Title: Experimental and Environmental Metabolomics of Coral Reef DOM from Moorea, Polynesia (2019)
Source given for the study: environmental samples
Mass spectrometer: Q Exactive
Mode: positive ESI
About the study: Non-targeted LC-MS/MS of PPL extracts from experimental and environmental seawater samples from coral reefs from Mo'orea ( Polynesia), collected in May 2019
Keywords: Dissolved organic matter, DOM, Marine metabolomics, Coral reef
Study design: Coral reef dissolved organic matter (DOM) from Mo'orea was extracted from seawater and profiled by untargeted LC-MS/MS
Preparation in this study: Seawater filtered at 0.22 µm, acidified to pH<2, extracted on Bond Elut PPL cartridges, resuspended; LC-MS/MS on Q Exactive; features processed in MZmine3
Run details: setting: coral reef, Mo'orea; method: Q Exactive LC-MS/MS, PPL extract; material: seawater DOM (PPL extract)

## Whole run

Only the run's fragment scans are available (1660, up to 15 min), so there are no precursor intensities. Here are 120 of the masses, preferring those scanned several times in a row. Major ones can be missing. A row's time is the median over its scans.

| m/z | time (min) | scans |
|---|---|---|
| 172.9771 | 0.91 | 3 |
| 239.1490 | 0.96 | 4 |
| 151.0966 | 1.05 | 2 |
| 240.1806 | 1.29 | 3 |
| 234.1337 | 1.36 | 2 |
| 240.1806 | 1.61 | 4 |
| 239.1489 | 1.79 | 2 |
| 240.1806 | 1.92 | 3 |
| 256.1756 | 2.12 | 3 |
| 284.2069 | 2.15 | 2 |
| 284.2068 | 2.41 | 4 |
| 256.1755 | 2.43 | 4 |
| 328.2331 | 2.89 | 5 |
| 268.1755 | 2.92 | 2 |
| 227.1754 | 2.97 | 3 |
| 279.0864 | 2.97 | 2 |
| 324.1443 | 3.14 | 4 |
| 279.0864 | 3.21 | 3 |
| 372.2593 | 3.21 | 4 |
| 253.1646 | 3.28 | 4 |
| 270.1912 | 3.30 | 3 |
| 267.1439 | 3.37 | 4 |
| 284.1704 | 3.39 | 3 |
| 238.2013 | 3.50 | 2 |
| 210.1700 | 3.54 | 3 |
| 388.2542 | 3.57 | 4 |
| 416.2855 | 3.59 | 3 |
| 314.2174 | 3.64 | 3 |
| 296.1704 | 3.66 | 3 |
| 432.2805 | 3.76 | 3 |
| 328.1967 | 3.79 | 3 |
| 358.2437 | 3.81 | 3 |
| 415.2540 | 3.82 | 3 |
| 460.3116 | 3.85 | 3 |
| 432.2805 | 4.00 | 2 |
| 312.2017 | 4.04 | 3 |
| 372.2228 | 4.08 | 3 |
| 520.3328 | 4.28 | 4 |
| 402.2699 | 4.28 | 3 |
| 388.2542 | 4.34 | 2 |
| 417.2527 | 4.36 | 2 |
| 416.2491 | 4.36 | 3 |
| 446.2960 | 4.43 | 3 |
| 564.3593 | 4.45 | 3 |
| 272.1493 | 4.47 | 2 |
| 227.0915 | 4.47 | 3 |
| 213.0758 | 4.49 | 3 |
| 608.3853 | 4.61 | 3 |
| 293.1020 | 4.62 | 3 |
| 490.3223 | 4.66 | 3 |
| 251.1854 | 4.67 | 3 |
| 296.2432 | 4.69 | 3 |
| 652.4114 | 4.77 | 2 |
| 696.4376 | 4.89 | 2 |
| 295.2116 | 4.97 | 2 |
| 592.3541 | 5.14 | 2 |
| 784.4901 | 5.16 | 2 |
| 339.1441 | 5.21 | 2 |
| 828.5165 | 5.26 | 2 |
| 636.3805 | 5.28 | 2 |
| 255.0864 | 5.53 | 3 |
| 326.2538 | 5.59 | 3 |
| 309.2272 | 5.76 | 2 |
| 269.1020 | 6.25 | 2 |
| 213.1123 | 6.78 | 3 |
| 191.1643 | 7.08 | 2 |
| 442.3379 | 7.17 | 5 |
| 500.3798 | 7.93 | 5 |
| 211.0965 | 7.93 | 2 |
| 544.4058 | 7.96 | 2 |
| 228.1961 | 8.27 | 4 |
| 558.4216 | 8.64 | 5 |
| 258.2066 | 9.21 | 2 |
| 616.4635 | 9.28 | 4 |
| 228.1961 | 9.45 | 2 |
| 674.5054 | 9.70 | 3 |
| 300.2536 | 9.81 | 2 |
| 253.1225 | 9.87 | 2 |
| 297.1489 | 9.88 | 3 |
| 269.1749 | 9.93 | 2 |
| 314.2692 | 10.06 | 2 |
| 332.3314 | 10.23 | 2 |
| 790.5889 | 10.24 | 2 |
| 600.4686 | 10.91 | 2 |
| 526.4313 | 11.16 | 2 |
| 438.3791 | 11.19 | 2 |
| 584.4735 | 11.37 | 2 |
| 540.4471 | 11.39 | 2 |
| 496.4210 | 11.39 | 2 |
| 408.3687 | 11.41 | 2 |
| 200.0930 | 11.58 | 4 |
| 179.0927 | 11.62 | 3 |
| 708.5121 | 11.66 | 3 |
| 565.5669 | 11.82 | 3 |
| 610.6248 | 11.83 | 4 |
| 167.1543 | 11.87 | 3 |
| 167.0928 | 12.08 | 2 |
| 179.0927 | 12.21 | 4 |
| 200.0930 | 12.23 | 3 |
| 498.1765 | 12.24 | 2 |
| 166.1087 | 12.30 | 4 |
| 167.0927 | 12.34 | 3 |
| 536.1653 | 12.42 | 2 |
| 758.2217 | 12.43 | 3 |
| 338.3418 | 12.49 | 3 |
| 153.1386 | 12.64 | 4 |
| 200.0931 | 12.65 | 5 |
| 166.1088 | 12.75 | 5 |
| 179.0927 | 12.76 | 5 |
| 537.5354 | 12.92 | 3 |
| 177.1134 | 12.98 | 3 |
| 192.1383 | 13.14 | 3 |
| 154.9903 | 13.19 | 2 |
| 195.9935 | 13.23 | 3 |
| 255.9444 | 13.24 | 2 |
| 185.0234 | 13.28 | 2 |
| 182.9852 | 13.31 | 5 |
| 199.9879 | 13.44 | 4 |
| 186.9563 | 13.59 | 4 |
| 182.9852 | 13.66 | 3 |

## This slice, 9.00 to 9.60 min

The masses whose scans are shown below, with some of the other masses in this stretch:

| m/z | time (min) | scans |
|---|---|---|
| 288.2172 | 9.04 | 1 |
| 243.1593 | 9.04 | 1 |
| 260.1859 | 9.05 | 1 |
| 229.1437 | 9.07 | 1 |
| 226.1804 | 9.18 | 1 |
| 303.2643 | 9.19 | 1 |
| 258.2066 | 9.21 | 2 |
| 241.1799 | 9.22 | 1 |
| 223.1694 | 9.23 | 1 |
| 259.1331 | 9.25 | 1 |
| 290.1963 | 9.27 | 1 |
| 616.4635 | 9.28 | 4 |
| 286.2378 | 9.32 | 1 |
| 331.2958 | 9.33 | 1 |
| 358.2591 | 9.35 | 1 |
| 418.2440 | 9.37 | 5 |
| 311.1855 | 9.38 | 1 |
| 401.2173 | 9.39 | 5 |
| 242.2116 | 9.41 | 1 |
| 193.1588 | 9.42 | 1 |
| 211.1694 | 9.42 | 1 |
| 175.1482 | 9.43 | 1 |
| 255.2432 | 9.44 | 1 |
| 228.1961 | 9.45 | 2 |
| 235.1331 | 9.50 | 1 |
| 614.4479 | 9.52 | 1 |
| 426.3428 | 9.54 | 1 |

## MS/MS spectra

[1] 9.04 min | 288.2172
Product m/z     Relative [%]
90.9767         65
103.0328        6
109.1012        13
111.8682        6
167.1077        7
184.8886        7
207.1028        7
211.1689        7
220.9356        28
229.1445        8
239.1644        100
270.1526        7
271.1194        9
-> Ion formula C15H30NO4+; adduct and structure open. Class: Carboxylic acids and derivatives. This scan alone may not settle the call.
Assigned peaks: 109.1012: C8H13+ | 211.1689: C13H23O2+ | 229.1445: C12H21O4+ | 239.1644: C14H23O3+

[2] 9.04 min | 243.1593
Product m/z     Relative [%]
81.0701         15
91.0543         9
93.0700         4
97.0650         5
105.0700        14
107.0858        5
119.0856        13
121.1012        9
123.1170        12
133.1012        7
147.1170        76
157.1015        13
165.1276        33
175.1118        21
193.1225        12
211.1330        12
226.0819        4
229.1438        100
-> Tentatively the lipid FA 12:2;O2 methyl ester (C13H22O4, [M+H]+).
Assigned peaks: 81.0701: C6H9+ | 91.0543: C7H7+ | 93.0700: C7H9+ | 97.0650: C6H9O+ | 105.0700: C8H9+ | 107.0858: C8H11+ | 119.0856: C9H11+ | 121.1012: C9H13+ | 123.1170: C9H15+ | 133.1012: C10H13+ | 147.1170: C11H15+ | 157.1015: C12H13+ | 165.1276: C11H17O+ | 175.1118: C12H15O+ | 193.1225: C12H17O2+ | 211.1330: C12H19O3+ | 229.1438: C12H21O4+

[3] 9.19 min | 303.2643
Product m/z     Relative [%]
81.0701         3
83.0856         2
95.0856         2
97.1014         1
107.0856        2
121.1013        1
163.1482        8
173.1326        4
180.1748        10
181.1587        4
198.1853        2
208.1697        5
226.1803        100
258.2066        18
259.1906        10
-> Tentative composition C16H35N2O3+.
Assigned peaks: 163.1482: C12H19+ | 208.1697: C13H22NO+ | 226.1803: C13H24NO2+ | 258.2066: C14H28NO3+

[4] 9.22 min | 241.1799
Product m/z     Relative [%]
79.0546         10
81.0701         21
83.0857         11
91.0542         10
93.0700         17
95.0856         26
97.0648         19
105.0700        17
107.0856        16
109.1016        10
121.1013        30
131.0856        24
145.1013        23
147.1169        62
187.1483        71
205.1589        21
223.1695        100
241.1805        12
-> Tentatively the lipid FA 14:2;O (C14H24O3, [M+H]+).
Assigned peaks: 79.0546: C6H7+ | 81.0701: C6H9+ | 83.0857: C6H11+ | 91.0542: C7H7+ | 93.0700: C7H9+ | 95.0856: C7H11+ | 97.0648: C6H9O+ | 105.0700: C8H9+ | 107.0856: C8H11+ | 109.1016: C8H13+ | 121.1013: C9H13+ | 131.0856: C10H11+ | 145.1013: C11H13+ | 147.1169: C11H15+ | 187.1483: C14H19+ | 205.1589: C14H21O+ | 223.1695: C14H23O2+ | 241.1805: C14H25O3+ (precursor)

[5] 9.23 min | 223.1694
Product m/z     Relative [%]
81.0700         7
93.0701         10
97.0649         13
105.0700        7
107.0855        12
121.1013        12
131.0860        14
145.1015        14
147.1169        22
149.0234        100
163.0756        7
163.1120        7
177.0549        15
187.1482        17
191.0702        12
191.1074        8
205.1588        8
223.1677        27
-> Comes out with scan 4, and together they fit one molecule, C14H24O3, as [M+H]+ there and [M+H-H2O]+ here. The ion is then C14H23O2+.

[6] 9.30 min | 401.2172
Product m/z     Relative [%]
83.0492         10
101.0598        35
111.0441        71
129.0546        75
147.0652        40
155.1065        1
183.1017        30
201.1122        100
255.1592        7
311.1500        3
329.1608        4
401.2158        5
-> Ion formula C20H33O8+; adduct and structure open. Class: Carboxylic acids and derivatives.
Assigned peaks: 83.0492: C5H7O+ | 101.0598: C5H9O2+ | 111.0441: C6H7O2+ | 129.0546: C6H9O3+ | 147.0652: C6H11O4+ | 183.1017: C10H15O3+ | 201.1122: C10H17O4+ | 255.1592: C14H23O4+ | 401.2158: C20H33O8+ (precursor)

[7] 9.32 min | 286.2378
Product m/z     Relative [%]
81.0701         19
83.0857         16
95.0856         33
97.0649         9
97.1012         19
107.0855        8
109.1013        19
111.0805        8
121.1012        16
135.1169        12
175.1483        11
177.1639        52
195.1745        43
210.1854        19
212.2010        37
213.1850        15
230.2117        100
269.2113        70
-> Ion formula C16H32NO3+; adduct and structure open.
Assigned peaks: 81.0701: C6H9+ | 83.0857: C6H11+ | 95.0856: C7H11+ | 97.0649: C6H9O+ | 97.1012: C7H13+ | 107.0855: C8H11+ | 109.1013: C8H13+ | 111.0805: C7H11O+ | 121.1012: C9H13+ | 135.1169: C10H15+ | 175.1483: C13H19+ | 177.1639: C13H21+ | 195.1745: C13H23O+ | 210.1854: C13H24NO+ | 212.2010: C13H26NO+ | 213.1850: C13H25O2+ | 230.2117: C13H28NO2+ | 269.2113: C16H29O3+

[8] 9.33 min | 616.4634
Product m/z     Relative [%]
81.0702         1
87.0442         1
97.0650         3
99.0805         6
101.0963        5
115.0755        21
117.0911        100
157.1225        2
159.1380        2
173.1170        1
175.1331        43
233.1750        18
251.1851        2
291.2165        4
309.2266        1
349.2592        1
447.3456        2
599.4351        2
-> [M+NH4]+ of C30H62O11: PPG (10), CC(O)COC(C)COC(C)COC(C)COC(C)COC(C)COC(C)COC(C)COC(C)COC(C)CO, or an isomer much like it. Class: Organooxygen compounds.
Possible structures for C30H62O11 [M+NH4]+ (probability): PPG (10), CC(O)COC(C)COC(C)COC(C)COC(C)COC(C)COC(C)COC(C)COC(C)COC(C)CO, p=0.48 | CC(O)COC(C)COC(C)COC(C)COC(C)COCC(C)OCC(C)OCC(C)OCC(C)OCC(C)O, p=0.10 | none of these, p=0.42
Assigned peaks: 99.0805: C6H11O+ | 101.0963: C6H13O+ | 115.0755: C6H11O2+ | 117.0911: C6H13O2+ | 175.1331: C9H19O3+ | 233.1750: C12H25O4+ | 291.2165: C15H31O5+

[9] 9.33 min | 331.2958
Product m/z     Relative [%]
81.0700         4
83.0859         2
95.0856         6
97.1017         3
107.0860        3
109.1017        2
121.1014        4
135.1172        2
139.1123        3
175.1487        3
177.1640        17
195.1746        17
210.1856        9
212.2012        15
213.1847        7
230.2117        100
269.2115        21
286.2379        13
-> Losses from the precursor: C2H7N to 286.2379. By mass alone: 95.0856 C7H11+. Candidate ion formulas, none certain: C18H39N2O3+ 0.17.

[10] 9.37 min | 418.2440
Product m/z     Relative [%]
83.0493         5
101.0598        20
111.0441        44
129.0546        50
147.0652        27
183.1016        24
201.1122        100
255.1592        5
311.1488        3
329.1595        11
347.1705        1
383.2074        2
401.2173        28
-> Ion formula C20H36NO8+; adduct and structure open.
Assigned peaks: 83.0493: C5H7O+ | 101.0598: C5H9O2+ | 111.0441: C6H7O2+ | 129.0546: C6H9O3+ | 147.0652: C6H11O4+ | 183.1016: C10H15O3+ | 201.1122: C10H17O4+ | 255.1592: C14H23O4+ | 329.1595: C16H25O7+ | 401.2173: C20H33O8+

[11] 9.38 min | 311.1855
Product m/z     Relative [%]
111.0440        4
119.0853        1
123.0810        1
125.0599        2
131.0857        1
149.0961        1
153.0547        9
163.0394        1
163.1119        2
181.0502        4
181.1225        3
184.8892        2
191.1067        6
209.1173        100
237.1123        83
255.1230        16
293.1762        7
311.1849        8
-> Ion C17H27O5+, likely [M+H]+ of C17H26O5; structure open.
Assigned peaks: 153.0547: C8H9O3+ | 181.0502: C9H9O4+ | 191.1067: C12H15O2+ | 209.1173: C12H17O3+ | 237.1123: C13H17O4+ | 255.1230: C13H19O5+ | 293.1762: C17H25O4+ | 311.1849: C17H27O5+ (precursor)

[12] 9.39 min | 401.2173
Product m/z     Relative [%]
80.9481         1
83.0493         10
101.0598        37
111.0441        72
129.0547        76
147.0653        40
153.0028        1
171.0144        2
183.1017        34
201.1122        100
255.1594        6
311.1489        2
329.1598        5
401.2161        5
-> Ion formula C20H33O8+; adduct and structure open. Class: Carboxylic acids and derivatives.
Assigned peaks: 83.0493: C5H7O+ | 101.0598: C5H9O2+ | 111.0441: C6H7O2+ | 129.0547: C6H9O3+ | 147.0653: C6H11O4+ | 183.1017: C10H15O3+ | 201.1122: C10H17O4+ | 255.1594: C14H23O4+ | 329.1598: C16H25O7+ | 401.2161: C20H33O8+ (precursor)

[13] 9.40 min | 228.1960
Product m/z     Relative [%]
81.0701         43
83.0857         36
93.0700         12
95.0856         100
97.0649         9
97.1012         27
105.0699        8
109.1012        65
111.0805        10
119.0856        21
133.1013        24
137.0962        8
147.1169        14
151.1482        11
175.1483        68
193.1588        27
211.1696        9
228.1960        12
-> Ion formula C13H26NO2+; adduct and structure open. Class: Fatty Acyls.
Assigned peaks: 81.0701: C6H9+ | 83.0857: C6H11+ | 93.0700: C7H9+ | 95.0856: C7H11+ | 97.0649: C6H9O+ | 97.1012: C7H13+ | 105.0699: C8H9+ | 109.1012: C8H13+ | 111.0805: C7H11O+ | 119.0856: C9H11+ | 133.1013: C10H13+ | 147.1169: C11H15+ | 151.1482: C11H19+ | 175.1483: C13H19+ | 193.1588: C13H21O+ | 211.1696: C13H23O2+ | 228.1960: C13H26NO2+ (precursor)

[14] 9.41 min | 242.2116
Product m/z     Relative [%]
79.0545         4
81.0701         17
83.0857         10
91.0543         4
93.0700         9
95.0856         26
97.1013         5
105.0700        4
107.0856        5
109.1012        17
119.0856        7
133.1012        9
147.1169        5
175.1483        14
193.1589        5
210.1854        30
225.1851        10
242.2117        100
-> Ion formula C14H28NO2+; adduct and structure open.
Assigned peaks: 79.0545: C6H7+ | 81.0701: C6H9+ | 83.0857: C6H11+ | 91.0543: C7H7+ | 93.0700: C7H9+ | 95.0856: C7H11+ | 97.1013: C7H13+ | 105.0700: C8H9+ | 107.0856: C8H11+ | 109.1012: C8H13+ | 119.0856: C9H11+ | 133.1012: C10H13+ | 147.1169: C11H15+ | 175.1483: C13H19+ | 193.1589: C13H21O+ | 210.1854: C13H24NO+ | 225.1851: C14H25O2+ | 242.2117: C14H28NO2+ (precursor)

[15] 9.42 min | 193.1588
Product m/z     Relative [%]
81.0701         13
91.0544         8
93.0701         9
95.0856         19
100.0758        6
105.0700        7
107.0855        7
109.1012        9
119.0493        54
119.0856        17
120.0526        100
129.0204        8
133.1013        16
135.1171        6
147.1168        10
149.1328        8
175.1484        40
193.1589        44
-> Ion formula C13H21O+; adduct and structure open. May be an in-source fragment.

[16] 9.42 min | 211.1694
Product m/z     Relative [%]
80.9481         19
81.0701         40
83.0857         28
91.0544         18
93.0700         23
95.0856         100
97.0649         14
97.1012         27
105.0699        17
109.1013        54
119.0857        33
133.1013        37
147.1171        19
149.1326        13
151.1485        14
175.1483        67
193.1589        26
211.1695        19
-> Ion formula C13H23O2+; adduct and structure open.
Assigned peaks: 81.0701: C6H9+ | 83.0857: C6H11+ | 91.0544: C7H7+ | 93.0700: C7H9+ | 95.0856: C7H11+ | 97.0649: C6H9O+ | 97.1012: C7H13+ | 105.0699: C8H9+ | 109.1013: C8H13+ | 133.1013: C10H13+ | 147.1171: C11H15+ | 149.1326: C11H17+ | 151.1485: C11H19+ | 175.1483: C13H19+ | 193.1589: C13H21O+ | 211.1695: C13H23O2+ (precursor)

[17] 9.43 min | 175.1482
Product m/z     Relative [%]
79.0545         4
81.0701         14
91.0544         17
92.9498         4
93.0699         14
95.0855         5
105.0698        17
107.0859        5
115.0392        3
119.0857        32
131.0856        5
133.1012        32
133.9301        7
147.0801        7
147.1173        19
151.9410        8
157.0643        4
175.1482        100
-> Ion formula C13H19+; adduct and structure open.
Possible structures for C13H20O [M+H-H2O]+ (probability): 2,5,5-trimethyl-1,3,6,7-tetrahydronaphthalen-2-ol, CC1(O)CC=C2C(=CCCC2(C)C)C1, p=0.12 | CC1=CC2=CC(O)CC(C)(C)C2CC1 (in silico), p=0.03 | none of these, p=0.85
Assigned peaks: 79.0545: C6H7+ | 81.0701: C6H9+ | 91.0544: C7H7+ | 93.0699: C7H9+ | 95.0855: C7H11+ | 105.0698: C8H9+ | 107.0859: C8H11+ | 119.0857: C9H11+ | 131.0856: C10H11+ | 133.1012: C10H13+ | 147.1173: C11H15+ | 175.1482: C13H19+ (precursor)

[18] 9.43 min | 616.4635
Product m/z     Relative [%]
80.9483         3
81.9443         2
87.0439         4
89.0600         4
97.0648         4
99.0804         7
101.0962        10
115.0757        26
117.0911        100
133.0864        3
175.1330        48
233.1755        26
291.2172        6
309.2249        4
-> [M+NH4]+ of C30H62O11: PPG (10), CC(O)COC(C)COC(C)COC(C)COC(C)COC(C)COC(C)COC(C)COC(C)COC(C)CO, or an isomer much like it. Class: Organooxygen compounds.
Possible structures for C30H62O11 [M+NH4]+ (probability): PPG (10), CC(O)COC(C)COC(C)COC(C)COC(C)COC(C)COC(C)COC(C)COC(C)COC(C)CO, p=0.48 | CC(O)COC(C)COC(C)COC(C)COC(C)COCC(C)OCC(C)OCC(C)OCC(C)OCC(C)O, p=0.10 | none of these, p=0.42
Assigned peaks: 99.0804: C6H11O+ | 101.0962: C6H13O+ | 115.0757: C6H11O2+ | 117.0911: C6H13O2+ | 175.1330: C9H19O3+ | 233.1755: C12H25O4+ | 291.2172: C15H31O5+

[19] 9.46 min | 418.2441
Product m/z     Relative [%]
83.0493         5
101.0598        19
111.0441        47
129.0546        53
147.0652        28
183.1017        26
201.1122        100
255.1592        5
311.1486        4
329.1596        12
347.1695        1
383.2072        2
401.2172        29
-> Ion formula C20H36NO8+; adduct and structure open.
Assigned peaks: 83.0493: C5H7O+ | 101.0598: C5H9O2+ | 111.0441: C6H7O2+ | 129.0546: C6H9O3+ | 147.0652: C6H11O4+ | 183.1017: C10H15O3+ | 201.1122: C10H17O4+ | 255.1592: C14H23O4+ | 329.1596: C16H25O7+ | 401.2172: C20H33O8+

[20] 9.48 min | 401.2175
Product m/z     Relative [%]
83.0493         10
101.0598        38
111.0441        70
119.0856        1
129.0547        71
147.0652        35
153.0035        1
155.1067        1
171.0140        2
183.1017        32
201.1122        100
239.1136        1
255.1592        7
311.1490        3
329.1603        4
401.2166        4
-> Ion formula C20H33O8+; adduct and structure open. Class: Carboxylic acids and derivatives.
Assigned peaks: 83.0493: C5H7O+ | 101.0598: C5H9O2+ | 111.0441: C6H7O2+ | 129.0547: C6H9O3+ | 147.0652: C6H11O4+ | 183.1017: C10H15O3+ | 201.1122: C10H17O4+ | 255.1592: C14H23O4+ | 401.2166: C20H33O8+ (precursor)

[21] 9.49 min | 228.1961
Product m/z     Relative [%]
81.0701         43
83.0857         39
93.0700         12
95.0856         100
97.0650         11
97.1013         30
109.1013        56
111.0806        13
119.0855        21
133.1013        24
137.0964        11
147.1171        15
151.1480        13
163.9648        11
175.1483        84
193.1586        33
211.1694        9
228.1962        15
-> Ion formula C13H26NO2+; adduct and structure open.
Assigned peaks: 81.0701: C6H9+ | 83.0857: C6H11+ | 93.0700: C7H9+ | 95.0856: C7H11+ | 97.0650: C6H9O+ | 97.1013: C7H13+ | 109.1013: C8H13+ | 111.0806: C7H11O+ | 119.0855: C9H11+ | 133.1013: C10H13+ | 147.1171: C11H15+ | 151.1480: C11H19+ | 175.1483: C13H19+ | 193.1586: C13H21O+ | 211.1694: C13H23O2+ | 228.1962: C13H26NO2+ (precursor)

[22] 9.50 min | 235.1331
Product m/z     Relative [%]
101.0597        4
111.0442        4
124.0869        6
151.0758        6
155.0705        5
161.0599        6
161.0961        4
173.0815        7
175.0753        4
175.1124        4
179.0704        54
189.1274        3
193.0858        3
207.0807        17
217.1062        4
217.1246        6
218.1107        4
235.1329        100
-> Ion C14H19O3+, likely [M+H]+ of C14H18O3; structure open.
Possible structures for C14H18O3 [M+H]+ (probability): CCC(C)=CCC1=CC(=O)C(C)=C(OC)C1=O, p=0.06 | CCC(C)=CCC1=CC(=O)C(OC)=C(C)C1=O, p=0.05 | COC1=C(C)C(=O)C(CC=C(C)C)=C(C)C1=O, p=0.04 | none of these, p=0.85
Assigned peaks: 101.0597: C5H9O2+ | 111.0442: C6H7O2+ | 151.0758: C9H11O2+ | 155.0705: C8H11O3+ | 161.0599: C10H9O2+ | 161.0961: C11H13O+ | 175.0753: C11H11O2+ | 175.1124: C12H15O+ | 179.0704: C10H11O3+ | 189.1274: C13H17O+ | 193.0858: C11H13O3+ | 235.1329: C14H19O3+ (precursor)

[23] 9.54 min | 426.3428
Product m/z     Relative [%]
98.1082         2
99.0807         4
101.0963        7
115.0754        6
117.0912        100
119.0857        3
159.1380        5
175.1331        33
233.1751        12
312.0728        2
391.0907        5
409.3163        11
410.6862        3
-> Ion C21H48NO7+, likely [M+NH4]+ of C21H44O7; structure open. Class: Organooxygen compounds.
Possible structures for C21H44O7 [M+NH4]+ (probability): CC(O)COC(C)COC(C)COC(C)COC(C)COC(C)COC(C)C (in silico), p=0.14 | CC(C)OC(C)COC(C)COC(C)COC(C)COC(C)COC(C)CO, p=0.06 | CCCOCC(C)OCC(C)OCC(C)OCC(C)OCC(C)OCC(C)O (in silico), p=0.05 | CCCOC(C)COC(C)COC(C)COC(C)COC(C)COC(C)CO (in silico), p=0.03 | none of these, p=0.72
Assigned peaks: 99.0807: C6H11O+ | 101.0963: C6H13O+ | 115.0754: C6H11O2+ | 117.0912: C6H13O2+ | 159.1380: C9H19O2+ | 175.1331: C9H19O3+ | 233.1751: C12H25O4+ | 409.3163: C21H45O7+

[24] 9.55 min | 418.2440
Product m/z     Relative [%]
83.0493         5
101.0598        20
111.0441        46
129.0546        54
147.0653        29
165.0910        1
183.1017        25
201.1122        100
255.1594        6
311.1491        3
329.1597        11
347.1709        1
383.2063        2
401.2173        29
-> Ion formula C20H36NO8+; adduct and structure open.
Assigned peaks: 83.0493: C5H7O+ | 101.0598: C5H9O2+ | 111.0441: C6H7O2+ | 129.0546: C6H9O3+ | 147.0653: C6H11O4+ | 183.1017: C10H15O3+ | 201.1122: C10H17O4+ | 255.1594: C14H23O4+ | 329.1597: C16H25O7+ | 401.2173: C20H33O8+

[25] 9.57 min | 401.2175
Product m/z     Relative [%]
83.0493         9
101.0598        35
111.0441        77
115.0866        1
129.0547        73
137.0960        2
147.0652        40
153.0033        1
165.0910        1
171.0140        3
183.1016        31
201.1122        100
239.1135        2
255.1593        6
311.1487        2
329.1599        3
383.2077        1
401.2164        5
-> Ion formula C20H33O8+; adduct and structure open.
Assigned peaks: 83.0493: C5H7O+ | 101.0598: C5H9O2+ | 111.0441: C6H7O2+ | 129.0547: C6H9O3+ | 147.0652: C6H11O4+ | 183.1016: C10H15O3+ | 201.1122: C10H17O4+ | 255.1593: C14H23O4+ | 401.2164: C20H33O8+ (precursor)

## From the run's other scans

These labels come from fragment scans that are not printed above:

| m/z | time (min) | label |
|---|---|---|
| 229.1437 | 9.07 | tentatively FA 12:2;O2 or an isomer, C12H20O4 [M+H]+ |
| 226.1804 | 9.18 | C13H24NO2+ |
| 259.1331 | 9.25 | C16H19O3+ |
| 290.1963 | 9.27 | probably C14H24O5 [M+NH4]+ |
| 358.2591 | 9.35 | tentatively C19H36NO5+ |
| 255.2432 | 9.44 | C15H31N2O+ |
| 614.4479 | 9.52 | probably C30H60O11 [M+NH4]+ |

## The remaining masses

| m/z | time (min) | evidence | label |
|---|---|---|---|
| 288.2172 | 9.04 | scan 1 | probably C15H30NO4+ |
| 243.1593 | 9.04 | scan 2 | tentatively FA 12:2;O2 methyl ester, C13H22O4 [M+H]+ |
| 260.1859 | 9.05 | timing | probably [M+NH4]+ of the molecule that gives 243.1593 (tentatively FA 12:2;O2 methyl ester) |
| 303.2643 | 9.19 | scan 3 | tentatively C16H35N2O3+ |
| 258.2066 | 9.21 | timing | probably [M+NH4]+ of the molecule that gives 241.1799 (tentatively FA 14:2;O) |
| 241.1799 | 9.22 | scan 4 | tentatively FA 14:2;O, C14H24O3 [M+H]+ |
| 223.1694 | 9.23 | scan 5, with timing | probably [M+H-H2O]+ of the molecule that gives 241.1799 (tentatively FA 14:2;O) |
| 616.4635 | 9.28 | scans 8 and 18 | PPG (10) or an isomer, C30H62O11 [M+NH4]+, usually a lab contaminant |
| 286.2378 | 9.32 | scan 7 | C16H32NO3+ |
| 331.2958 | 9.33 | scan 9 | not assigned |
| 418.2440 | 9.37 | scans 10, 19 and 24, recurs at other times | C20H36NO8+ (perhaps background, or a peak's tail) |
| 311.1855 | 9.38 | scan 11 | probably C17H26O5 [M+H]+ |
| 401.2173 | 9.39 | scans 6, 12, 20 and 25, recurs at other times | C20H33O8+ (perhaps background, or a peak's tail) |
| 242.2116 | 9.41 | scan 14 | C14H28NO2+ |
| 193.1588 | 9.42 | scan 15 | probably C13H21O+ |
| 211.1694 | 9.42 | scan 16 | C13H23O2+ |
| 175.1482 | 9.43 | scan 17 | C13H19+ |
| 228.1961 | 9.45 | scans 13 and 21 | C13H26NO2+ |
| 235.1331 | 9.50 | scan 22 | probably C14H18O3 [M+H]+ |
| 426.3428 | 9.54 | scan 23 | probably C21H44O7 [M+NH4]+ |

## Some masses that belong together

- At 9.04 min, 2 masses probably come from one molecule, tentatively FA 12:2;O2 methyl ester (C13H22O4): 243.1593 [M+H]+ and 260.1859 [M+NH4]+.
- At 9.22 min, 3 masses probably come from one molecule, tentatively FA 14:2;O (C14H24O3): 241.1799 [M+H]+, 258.2066 [M+NH4]+ and 223.1694 [M+H-H2O]+.